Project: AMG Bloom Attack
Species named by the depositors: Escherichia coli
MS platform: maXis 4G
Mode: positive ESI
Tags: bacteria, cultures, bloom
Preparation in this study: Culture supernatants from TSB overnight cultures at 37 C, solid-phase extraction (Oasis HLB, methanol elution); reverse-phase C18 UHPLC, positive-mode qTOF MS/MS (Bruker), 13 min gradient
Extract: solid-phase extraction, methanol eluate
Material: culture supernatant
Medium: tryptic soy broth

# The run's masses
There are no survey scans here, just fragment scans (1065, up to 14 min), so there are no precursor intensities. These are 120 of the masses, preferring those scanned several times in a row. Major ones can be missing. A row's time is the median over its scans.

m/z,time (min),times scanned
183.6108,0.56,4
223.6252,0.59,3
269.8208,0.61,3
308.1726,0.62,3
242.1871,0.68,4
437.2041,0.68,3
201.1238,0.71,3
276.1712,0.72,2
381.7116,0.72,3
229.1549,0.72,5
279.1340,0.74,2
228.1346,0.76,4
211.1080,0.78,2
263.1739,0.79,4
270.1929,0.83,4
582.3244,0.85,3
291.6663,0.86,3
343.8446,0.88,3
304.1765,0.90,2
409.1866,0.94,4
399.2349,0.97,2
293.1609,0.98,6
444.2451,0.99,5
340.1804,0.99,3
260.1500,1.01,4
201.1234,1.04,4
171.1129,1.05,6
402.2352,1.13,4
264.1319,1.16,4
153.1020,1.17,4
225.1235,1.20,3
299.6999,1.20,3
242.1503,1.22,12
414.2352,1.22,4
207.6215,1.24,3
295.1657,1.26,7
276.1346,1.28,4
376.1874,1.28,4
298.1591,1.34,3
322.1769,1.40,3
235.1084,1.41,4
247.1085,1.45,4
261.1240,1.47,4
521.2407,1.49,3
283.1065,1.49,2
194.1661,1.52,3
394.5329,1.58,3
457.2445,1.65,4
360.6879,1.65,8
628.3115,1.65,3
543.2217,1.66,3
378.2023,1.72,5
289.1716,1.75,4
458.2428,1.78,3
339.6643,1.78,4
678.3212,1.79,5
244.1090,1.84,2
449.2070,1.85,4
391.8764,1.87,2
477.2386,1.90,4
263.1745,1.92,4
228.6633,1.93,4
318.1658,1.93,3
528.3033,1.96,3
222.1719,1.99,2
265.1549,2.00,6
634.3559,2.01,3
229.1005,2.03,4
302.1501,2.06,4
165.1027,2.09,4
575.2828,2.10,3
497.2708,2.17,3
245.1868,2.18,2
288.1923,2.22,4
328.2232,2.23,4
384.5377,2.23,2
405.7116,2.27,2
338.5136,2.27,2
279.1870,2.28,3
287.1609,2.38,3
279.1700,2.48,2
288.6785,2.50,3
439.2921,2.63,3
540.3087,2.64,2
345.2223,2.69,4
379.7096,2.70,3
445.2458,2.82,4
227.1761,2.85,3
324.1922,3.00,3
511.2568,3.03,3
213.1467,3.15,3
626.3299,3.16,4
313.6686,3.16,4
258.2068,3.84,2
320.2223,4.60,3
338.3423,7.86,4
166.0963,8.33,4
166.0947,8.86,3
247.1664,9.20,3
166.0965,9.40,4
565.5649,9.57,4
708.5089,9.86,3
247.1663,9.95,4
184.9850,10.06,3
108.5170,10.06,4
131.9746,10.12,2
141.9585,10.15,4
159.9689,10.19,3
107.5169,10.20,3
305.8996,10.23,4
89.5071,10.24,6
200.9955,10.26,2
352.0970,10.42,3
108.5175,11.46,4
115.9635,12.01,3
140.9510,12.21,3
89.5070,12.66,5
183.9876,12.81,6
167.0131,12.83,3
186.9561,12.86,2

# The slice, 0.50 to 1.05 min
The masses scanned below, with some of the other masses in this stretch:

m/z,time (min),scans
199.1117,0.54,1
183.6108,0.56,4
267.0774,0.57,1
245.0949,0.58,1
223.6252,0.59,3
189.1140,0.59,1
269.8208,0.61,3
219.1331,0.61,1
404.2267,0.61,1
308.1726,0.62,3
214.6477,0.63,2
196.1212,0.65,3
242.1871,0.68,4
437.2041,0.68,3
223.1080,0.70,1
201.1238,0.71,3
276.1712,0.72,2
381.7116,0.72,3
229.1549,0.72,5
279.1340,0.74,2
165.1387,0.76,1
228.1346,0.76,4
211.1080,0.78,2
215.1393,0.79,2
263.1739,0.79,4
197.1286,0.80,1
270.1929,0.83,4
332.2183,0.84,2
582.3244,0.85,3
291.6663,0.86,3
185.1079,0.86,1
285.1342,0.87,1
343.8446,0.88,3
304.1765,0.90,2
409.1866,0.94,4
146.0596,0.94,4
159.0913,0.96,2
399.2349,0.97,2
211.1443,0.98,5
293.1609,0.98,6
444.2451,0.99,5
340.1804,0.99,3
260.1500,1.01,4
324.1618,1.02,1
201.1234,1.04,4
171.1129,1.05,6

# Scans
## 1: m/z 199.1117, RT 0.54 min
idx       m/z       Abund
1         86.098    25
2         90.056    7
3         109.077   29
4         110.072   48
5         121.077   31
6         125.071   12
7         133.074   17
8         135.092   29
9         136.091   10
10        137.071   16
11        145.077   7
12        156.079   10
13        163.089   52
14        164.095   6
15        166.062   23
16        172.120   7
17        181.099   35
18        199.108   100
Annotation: Losses from the precursor: 2 H2O to 163.089.

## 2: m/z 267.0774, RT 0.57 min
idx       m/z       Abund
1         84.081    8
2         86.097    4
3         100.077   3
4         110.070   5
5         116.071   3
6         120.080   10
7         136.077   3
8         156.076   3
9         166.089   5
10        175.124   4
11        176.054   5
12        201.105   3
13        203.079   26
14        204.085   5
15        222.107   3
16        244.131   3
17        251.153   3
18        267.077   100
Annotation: Likely formula C10H16N2O3S ([M+Na]+, ion C10H16N2NaO3S+). Likely class: Carboxylic acids and derivatives. This ion alone may not settle the call.
Assigned peaks: 267.077 = C10H16N2NaO3S+ precursor; 203.079 = C9H12N2NaO2+ (CH4OS lost); 176.054 = C10H10NS+; 156.076 = C9H11NNa+ (CH5NO3S lost); 136.077 = C5H14NOS+ (C5H2NNaO2 lost); 120.080 = C8H10N+ (C2H6NNaO3S lost); 116.071 = C5H10NO2+ (C5H6NNaOS lost); 100.077 = C5H10NO+ (C5H6NNaO2S lost); 86.097 = C5H12N+ (C5H4NNaO3S lost); 84.081 = C5H10N+ (C5H6NNaO3S lost)

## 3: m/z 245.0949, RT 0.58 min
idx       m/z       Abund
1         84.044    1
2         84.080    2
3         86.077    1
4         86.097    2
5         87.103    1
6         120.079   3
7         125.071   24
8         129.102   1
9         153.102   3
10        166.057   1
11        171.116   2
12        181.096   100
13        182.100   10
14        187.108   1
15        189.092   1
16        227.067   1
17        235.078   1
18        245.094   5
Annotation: Elutes with scan 2, and the two masses fit one molecule, C10H16N2O3S, as [M+Na]+ there and [M+H]+ here. Tentatively Cyclo(L-Pro-OMet), C[S+]([O-])CCC1NC(=O)C2CCCN2C1=O or a related isomer (C10H16N2O3S, [M+H]+). Likely class: Carboxylic acids and derivatives.
Assigned peaks: 245.094 = C10H17N2O3S+ precursor; 181.096 = C9H13N2O2+ (CH4OS lost); 125.071 = C6H9N2O+ (C4H8O2S lost)

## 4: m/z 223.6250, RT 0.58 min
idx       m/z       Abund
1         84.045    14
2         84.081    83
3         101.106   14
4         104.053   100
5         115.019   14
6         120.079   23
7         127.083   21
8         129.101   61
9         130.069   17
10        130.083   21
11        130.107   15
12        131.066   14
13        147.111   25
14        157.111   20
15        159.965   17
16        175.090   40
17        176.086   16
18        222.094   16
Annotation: Unknown.

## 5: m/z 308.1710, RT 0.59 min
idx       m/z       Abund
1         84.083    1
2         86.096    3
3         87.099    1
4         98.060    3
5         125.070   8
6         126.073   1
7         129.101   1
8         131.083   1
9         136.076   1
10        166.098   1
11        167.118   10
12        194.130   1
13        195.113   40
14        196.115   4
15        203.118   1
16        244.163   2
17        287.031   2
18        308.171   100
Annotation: Likely formula C14H21N5O3 ([M+H]+, ion C14H22N5O3+).
Assigned peaks: 308.171 = C14H22N5O3+ precursor; 195.113 = C10H15N2O2+ (C4H7N3O lost); 167.118 = C9H15N2O+ (C5H7N3O2 lost); 125.070 = C6H9N2O+ (C8H13N3O2 lost); 98.060 = C5H8NO+; 86.096 = C5H12N+

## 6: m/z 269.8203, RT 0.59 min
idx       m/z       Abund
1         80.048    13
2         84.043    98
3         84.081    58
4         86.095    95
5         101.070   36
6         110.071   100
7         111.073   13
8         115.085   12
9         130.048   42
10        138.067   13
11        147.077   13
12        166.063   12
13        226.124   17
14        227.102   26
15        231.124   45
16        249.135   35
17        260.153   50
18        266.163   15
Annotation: Unassigned.

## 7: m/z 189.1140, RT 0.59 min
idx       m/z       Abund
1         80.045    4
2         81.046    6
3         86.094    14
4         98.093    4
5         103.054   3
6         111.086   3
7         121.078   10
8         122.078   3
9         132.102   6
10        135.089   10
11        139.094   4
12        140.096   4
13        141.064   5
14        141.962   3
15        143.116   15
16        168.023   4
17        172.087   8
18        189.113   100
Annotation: Tentative composition C10H13N4+. This scan alone may not settle the call.

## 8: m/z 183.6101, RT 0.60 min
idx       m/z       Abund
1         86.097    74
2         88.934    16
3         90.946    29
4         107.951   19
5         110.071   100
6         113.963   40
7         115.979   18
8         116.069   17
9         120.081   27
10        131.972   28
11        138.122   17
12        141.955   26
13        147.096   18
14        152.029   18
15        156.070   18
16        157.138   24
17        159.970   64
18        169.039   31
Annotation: No annotation.

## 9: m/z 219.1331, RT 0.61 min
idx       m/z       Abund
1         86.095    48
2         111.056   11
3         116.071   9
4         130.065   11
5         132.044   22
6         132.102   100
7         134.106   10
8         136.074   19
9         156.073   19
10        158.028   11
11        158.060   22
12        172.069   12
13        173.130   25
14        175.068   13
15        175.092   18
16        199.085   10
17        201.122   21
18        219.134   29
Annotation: Tentatively Serylleucine, CC(C)CC(NC(=O)C(N)CO)C(=O)O or a related isomer (C9H18N2O4, [M+H]+). Likely class: Carboxylic acids and derivatives.
Assigned peaks: 219.134 = C9H19N2O4+ precursor; 201.122 = C9H17N2O3+ (H2O lost); 173.130 = C8H17N2O2+ (CH2O2 lost); 132.102 = C6H14NO2+ (C3H5NO2 lost); 130.065 = C9H8N+; 116.071 = C5H10NO2+ (C4H9NO2 lost); 111.056 = C5H7N2O+; 86.095 = C5H12N+ (C4H7NO4 lost)
Ranked candidates for C9H18N2O4 [M+H]+: 31% Serylleucine, CC(C)CC(NC(=O)C(N)CO)C(=O)O; 9% Ser-Ile, CCC(C)C(NC(=O)C(N)CO)C(=O)O; 60% other

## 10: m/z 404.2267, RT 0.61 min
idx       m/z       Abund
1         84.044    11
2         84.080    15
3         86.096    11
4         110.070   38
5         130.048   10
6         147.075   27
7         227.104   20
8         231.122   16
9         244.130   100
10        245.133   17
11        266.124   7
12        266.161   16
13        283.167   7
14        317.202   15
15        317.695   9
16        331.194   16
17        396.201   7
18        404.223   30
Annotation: By mass alone: 86.096 C5H12N+, 84.080 C5H10N+.

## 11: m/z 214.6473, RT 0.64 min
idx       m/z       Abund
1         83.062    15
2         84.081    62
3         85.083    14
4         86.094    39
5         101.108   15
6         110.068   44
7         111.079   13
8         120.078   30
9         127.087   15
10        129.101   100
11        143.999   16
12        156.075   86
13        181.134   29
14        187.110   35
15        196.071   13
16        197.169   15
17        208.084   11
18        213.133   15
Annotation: No confident match or formula.

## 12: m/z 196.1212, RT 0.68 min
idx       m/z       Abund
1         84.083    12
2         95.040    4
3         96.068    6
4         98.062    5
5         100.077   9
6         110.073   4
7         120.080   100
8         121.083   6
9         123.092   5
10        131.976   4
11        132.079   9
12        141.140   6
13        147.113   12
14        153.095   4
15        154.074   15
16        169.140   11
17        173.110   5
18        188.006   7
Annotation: Losses from the precursor: C3H6 to 154.074.

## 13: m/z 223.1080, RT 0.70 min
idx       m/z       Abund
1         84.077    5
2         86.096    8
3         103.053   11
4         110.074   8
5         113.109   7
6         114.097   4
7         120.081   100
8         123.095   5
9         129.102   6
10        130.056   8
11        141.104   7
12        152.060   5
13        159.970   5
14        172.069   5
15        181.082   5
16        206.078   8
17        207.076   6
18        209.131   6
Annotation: Likely formula C11H14N2O3 ([M+H]+, ion C11H15N2O3+).
Assigned peaks: 207.076 = C10H11N2O3+ (CH4 lost); 120.081 = C8H10N+ (C3H5NO3 lost); 103.053 = C8H7+ (C3H8N2O3 lost); 86.096 = C5H12N+ (C6H3NO3 lost)

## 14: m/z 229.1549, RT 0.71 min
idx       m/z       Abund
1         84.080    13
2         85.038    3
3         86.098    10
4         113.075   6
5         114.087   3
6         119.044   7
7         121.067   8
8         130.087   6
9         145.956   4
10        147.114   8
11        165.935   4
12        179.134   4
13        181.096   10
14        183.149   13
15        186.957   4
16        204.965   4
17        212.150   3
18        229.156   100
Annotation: Tentative composition C11H21N2O3+.

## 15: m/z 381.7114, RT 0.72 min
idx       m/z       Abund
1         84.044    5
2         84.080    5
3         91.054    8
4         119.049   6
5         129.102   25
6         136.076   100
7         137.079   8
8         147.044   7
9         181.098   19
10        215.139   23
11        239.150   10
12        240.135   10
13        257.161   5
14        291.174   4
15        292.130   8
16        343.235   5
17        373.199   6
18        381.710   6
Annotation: By mass alone: 91.054 C7H7+, 84.080 C5H10N+.

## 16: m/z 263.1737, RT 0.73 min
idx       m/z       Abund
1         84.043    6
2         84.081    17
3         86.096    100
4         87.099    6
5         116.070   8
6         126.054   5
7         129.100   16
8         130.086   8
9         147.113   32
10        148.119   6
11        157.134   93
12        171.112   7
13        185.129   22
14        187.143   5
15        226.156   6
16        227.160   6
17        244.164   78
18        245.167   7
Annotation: By mass alone: 116.070 C5H10NO2+, 86.096 C5H12N+, 84.081 C5H10N+.

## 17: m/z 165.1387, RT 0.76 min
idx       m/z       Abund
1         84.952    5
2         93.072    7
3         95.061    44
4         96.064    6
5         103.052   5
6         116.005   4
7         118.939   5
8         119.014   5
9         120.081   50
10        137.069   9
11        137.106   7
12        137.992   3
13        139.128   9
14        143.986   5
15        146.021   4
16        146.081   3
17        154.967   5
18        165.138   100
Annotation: Likely formula C10H16N2 ([M+H]+, ion C10H17N2+).
Assigned peaks: 165.138 = C10H17N2+ precursor; 137.106 = C8H13N2+ (C2H4 lost); 120.081 = C8H10N+ (C2H7N lost); 95.061 = C5H7N2+ (C5H10 lost)

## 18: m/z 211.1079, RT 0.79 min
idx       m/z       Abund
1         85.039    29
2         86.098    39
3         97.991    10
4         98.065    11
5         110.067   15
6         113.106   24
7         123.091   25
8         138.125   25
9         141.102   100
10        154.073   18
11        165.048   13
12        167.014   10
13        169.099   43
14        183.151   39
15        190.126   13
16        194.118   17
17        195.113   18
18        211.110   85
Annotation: Ion formula C10H15N2O3+; adduct and structure open. Likely class: Carboxylic acids and derivatives. This scan alone may not settle the call.
Assigned peaks: 141.102 = C7H13N2O+ (C3H2O2 lost); 123.091 = C7H11N2+ (C3H4O3 lost); 113.106 = C6H13N2+ (C4H2O3 lost); 86.098 = C5H12N+ (C5H3NO3 lost); 85.039 = C3H5N2O+ (C7H10O2 lost)
Ranked candidates for C10H14N2O3 [M+H]+: 11% 1-acetyl-3-(2-methylpropylidene)piperazine-2,5-dione, CC(=O)N1CC(=O)NC(=CC(C)C)C1=O; 89% other

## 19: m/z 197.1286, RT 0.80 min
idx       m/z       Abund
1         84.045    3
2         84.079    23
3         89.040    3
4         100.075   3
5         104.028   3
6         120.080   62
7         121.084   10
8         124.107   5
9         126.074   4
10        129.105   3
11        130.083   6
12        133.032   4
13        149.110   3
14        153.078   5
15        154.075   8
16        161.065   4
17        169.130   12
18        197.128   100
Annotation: Tentative composition C10H17N2O2+.
Assigned peaks: 197.128 = C10H17N2O2+ precursor; 120.080 = C8H10N+ (C2H7NO2 lost); 100.075 = C5H10NO+ (C5H7NO lost); 84.079 = C5H10N+ (C5H7NO2 lost); 84.045 = C4H6NO+ (C6H11NO lost)

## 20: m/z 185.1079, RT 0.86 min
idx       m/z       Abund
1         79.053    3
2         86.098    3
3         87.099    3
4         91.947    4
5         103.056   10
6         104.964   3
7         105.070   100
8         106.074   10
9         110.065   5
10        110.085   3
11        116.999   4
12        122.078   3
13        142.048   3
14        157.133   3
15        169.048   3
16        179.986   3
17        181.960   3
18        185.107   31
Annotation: Likely formula C12H13N2 ([M]+, ion C12H13N2+). This scan alone may not settle the call.
Assigned peaks: 185.107 = C12H13N2+ precursor; 105.070 = C8H9+ (C4H4N2 lost)
Ranked candidates for C12H13N2 [M]+: 43% 1-[(3-methylphenyl)methyl]pyrazin-1-ium, Cc1cccc(C[n+]2ccncc2)c1; 10% 1-[(4-methylphenyl)methyl]pyrazin-1-ium, Cc1ccc(C[n+]2ccncc2)cc1; 3% 1-(2-phenylethyl)pyrazin-1-ium, c1ccc(CC[n+]2ccncc2)cc1; 44% other

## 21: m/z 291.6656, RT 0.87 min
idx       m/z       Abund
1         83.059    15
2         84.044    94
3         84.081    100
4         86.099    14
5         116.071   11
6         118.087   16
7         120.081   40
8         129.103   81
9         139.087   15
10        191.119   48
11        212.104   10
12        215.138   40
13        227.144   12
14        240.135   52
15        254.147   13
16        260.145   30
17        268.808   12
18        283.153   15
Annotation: By mass alone: 84.081 C5H10N+.

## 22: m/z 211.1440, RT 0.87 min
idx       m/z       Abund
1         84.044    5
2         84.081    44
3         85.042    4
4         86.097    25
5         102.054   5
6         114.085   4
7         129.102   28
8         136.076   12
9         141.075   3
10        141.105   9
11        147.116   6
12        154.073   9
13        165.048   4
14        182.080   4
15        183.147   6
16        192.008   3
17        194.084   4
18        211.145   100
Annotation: Tentative composition C11H19N2O2+. Likely class: Carboxylic acids and derivatives.
Assigned peaks: 211.145 = C11H19N2O2+ precursor; 183.147 = C10H19N2O+ (CO lost); 136.076 = C8H10NO+ (C3H9NO lost); 129.102 = C6H13N2O+ (C5H6O lost); 102.054 = C4H8NO2+ (C7H11N lost); 86.097 = C5H12N+ (C6H7NO2 lost); 84.081 = C5H10N+ (C6H9NO2 lost); 84.044 = C4H6NO+ (C7H13NO lost)

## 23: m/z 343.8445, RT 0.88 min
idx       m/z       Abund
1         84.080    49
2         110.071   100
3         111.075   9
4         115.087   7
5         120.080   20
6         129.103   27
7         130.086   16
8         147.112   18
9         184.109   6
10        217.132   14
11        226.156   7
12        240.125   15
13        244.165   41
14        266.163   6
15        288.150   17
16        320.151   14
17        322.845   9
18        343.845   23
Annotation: By mass alone: 115.087 C5H11N2O+, 84.080 C5H10N+.

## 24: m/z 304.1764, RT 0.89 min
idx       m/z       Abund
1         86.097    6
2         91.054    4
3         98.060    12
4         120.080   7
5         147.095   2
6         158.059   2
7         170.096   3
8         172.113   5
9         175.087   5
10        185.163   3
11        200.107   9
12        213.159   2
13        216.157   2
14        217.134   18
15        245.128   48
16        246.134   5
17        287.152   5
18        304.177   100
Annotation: Likely N=C(N)NCCCC1NC(=O)C(Cc2ccccc2)NC1=O or a close isomer (C15H21N5O2, [M+H]+). Likely class: Carboxylic acids and derivatives.
Assigned peaks: 304.177 = C15H22N5O2+ precursor; 287.152 = C15H19N4O2+ (NH3 lost); 245.128 = C14H17N2O2+ (CH5N3 lost); 217.134 = C13H17N2O+ (C2H5N3O lost); 200.107 = C13H14NO+ (C2H8N4O lost); 175.087 = C10H11N2O+ (C5H11N3O lost); 172.113 = C12H14N+ (C3H8N4O2 lost); 170.096 = C12H12N+ (C3H10N4O2 lost); 158.059 = C10H8NO+ (C5H14N4O lost); 120.080 = C8H10N+ (C7H12N4O2 lost); 98.060 = C5H8NO+; 91.054 = C7H7+; 86.097 = C5H12N+

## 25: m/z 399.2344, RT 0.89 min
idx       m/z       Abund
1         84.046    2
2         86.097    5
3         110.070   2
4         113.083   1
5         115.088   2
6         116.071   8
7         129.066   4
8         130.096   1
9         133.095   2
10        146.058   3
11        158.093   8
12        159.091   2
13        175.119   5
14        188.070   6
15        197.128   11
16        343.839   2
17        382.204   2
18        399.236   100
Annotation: Tentatively Pyroglutamylisoleucylarginine, CCC(C)C(NC(=O)C1CCC(=O)N1)C(=O)NC(CCCN=C(N)N)C(=O)O or a related isomer (C17H30N6O5, [M+H]+).
Assigned peaks: 399.236 = C17H31N6O5+ precursor; 382.204 = C17H28N5O5+ (NH3 lost); 197.128 = C10H17N2O2+; 188.070 = C11H10NO2+; 175.119 = C6H15N4O2+; 159.091 = C10H11N2+; 130.096 = C5H12N3O+; 129.066 = C5H9N2O2+; 116.071 = C5H10NO2+; 115.088 = C5H11N2O+; 110.070 = C5H8N3+; 86.097 = C5H12N+; 84.046 = C4H6NO+
Ranked candidates for C17H30N6O5 [M+H]+: 15% Pyroglutamylisoleucylarginine, CCC(C)C(NC(=O)C1CCC(=O)N1)C(=O)NC(CCCN=C(N)N)C(=O)O; 7% CC(C)CC(NC(=O)C1CCC(=O)N1)C(=O)NC(CCCN=C(N)N)C(=O)O; 78% other

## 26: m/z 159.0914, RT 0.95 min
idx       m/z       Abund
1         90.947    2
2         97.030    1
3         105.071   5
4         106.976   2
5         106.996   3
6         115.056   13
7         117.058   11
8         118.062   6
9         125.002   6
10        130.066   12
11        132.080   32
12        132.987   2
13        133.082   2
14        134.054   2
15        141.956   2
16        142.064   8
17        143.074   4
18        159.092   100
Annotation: Likely formula C10H10N2 ([M+H]+, ion C10H11N2+). Likely class: Indoles and derivatives.
Assigned peaks: 159.092 = C10H11N2+ precursor; 142.064 = C10H8N+ (NH3 lost); 132.080 = C9H10N+ (HCN lost); 130.066 = C9H8N+ (CH3N lost); 105.071 = C8H9+ (C2H2N2 lost)
Ranked candidates for C10H10N2 [M+H]+: 39% 1,2,3,4-tetrahydropyrrolo[2,3-b]indole, c1ccc2c3c([nH]c2c1)NCC3; 10% 3-(aziridin-2-yl)-1H-indole, c1ccc2c(C3CN3)c[nH]c2c1; 6% 2-(1H-indol-3-yl)ethanimine, N=CCc1c[nH]c2ccccc12; 45% other

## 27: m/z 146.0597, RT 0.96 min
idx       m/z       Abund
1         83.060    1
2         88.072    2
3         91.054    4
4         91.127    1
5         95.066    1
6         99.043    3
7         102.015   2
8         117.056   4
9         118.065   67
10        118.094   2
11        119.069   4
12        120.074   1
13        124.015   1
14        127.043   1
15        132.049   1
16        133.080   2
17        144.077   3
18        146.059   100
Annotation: Ion formula C9H8NO+; adduct and structure open. This scan alone may not settle the call.
Assigned peaks: 146.059 = C9H8NO+ precursor; 118.065 = C8H8N+ (CO lost); 91.054 = C7H7+ (C2HNO lost)

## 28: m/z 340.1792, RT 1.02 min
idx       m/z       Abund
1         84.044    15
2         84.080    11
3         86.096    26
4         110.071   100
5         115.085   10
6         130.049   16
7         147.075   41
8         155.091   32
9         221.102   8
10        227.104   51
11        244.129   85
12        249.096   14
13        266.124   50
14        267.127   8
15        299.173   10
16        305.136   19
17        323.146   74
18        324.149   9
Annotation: Likely Alogliptin, Cn1c(=O)cc(N2CCCC(N)C2)n(Cc2ccccc2C#N)c1=O or a close isomer (C18H21N5O2, [M+H]+). This scan alone may not settle the call.
Assigned peaks: 305.136 = C18H17N4O+ (H2O + NH3 lost); 221.102 = C10H13N4O2+ (C8H9N lost); 155.091 = C6H11N4O+ (C12H11NO lost); 110.071 = C5H8N3+; 86.096 = C5H12N+; 84.080 = C5H10N+; 84.044 = C4H6NO+
Ranked candidates for C18H21N5O2 [M+H]+: 44% Alogliptin, Cn1c(=O)cc(N2CCCC(N)C2)n(Cc2ccccc2C#N)c1=O; 56% other

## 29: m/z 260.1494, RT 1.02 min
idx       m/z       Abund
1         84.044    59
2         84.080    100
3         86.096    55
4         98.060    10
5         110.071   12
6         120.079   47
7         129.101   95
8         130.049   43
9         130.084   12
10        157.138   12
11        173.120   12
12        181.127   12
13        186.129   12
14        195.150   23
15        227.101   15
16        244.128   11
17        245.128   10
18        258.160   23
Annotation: Tentative composition C12H22NO5+. The call may need more than this one scan.
Assigned peaks: 130.084 = C6H12NO2+ (C6H10O3 lost); 130.049 = C5H8NO3+ (C7H14O2 lost); 120.079 = C8H10N+; 98.060 = C5H8NO+ (C7H14O4 lost); 86.096 = C5H12N+ (C7H10O5 lost); 84.080 = C5H10N+ (C7H12O5 lost); 84.044 = C4H6NO+ (C8H16O4 lost)

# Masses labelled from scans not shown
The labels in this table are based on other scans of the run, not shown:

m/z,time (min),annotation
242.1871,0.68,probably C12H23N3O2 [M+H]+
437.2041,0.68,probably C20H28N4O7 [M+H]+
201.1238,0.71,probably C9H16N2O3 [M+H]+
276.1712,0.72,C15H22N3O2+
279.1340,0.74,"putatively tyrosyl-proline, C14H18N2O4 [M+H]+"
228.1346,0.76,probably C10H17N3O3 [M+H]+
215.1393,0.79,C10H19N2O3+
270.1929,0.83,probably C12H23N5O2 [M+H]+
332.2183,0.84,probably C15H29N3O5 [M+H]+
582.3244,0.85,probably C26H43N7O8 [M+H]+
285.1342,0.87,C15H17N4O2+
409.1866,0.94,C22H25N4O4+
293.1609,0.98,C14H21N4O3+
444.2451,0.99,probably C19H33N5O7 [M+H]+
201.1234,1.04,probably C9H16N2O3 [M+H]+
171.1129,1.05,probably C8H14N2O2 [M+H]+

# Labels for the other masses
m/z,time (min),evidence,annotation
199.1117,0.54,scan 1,unknown
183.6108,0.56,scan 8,unknown
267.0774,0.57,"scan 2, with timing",probably [M+Na]+ of the molecule that gives 245.0949 (tentatively Cyclo(L-Pro-OMet) or an isomer)
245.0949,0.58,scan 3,"tentatively Cyclo(L-Pro-OMet) or an isomer, C10H16N2O3S [M+H]+"
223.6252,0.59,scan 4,unknown
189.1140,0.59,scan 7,tentatively C10H13N4+
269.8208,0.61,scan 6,unknown
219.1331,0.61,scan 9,"tentatively Serylleucine or an isomer, C9H18N2O4 [M+H]+"
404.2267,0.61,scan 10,unknown
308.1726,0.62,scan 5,probably C14H21N5O3 [M+H]+
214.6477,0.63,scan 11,unknown
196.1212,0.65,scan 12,unknown
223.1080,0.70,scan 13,probably C11H14N2O3 [M+H]+
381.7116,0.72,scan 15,unknown
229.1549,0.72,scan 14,tentatively C11H21N2O3+
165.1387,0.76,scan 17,probably C10H16N2 [M+H]+
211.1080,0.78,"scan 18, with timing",probably [M+H-NH3]+ of the molecule that gives 228.1346 (C10H17N3O3)
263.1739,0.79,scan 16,unknown
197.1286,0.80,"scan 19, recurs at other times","tentatively C10H17N2O2+ (perhaps background, or a peak's tail)"
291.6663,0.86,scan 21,unknown
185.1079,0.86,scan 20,probably C12H13N2 [M]+
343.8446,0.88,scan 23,unknown
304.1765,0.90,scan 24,"likely N=C(N)NCCCC1NC(=O)C(Cc2ccccc2)NC1=O or an isomer, C15H21N5O2 [M+H]+"
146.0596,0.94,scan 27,probably C9H8NO+
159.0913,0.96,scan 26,probably C10H10N2 [M+H]+
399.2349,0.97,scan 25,"tentatively Pyroglutamylisoleucylarginine or an isomer, C17H30N6O5 [M+H]+"
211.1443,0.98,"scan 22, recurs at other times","tentatively C11H19N2O2+ (perhaps background, or a peak's tail)"
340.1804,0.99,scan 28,"likely Alogliptin or an isomer, C18H21N5O2 [M+H]+"
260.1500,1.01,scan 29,tentatively C12H22NO5+
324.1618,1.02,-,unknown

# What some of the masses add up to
- At 0.58 min, 2 masses probably come from one molecule, tentatively Cyclo(L-Pro-OMet) or an isomer (C10H16N2O3S): 245.0949 [M+H]+ and 267.0774 [M+Na]+.
- At 0.76 min, 2 masses probably come from one molecule, C10H17N3O3: 228.1346 [M+H]+ and 211.1080 [M+H-NH3]+.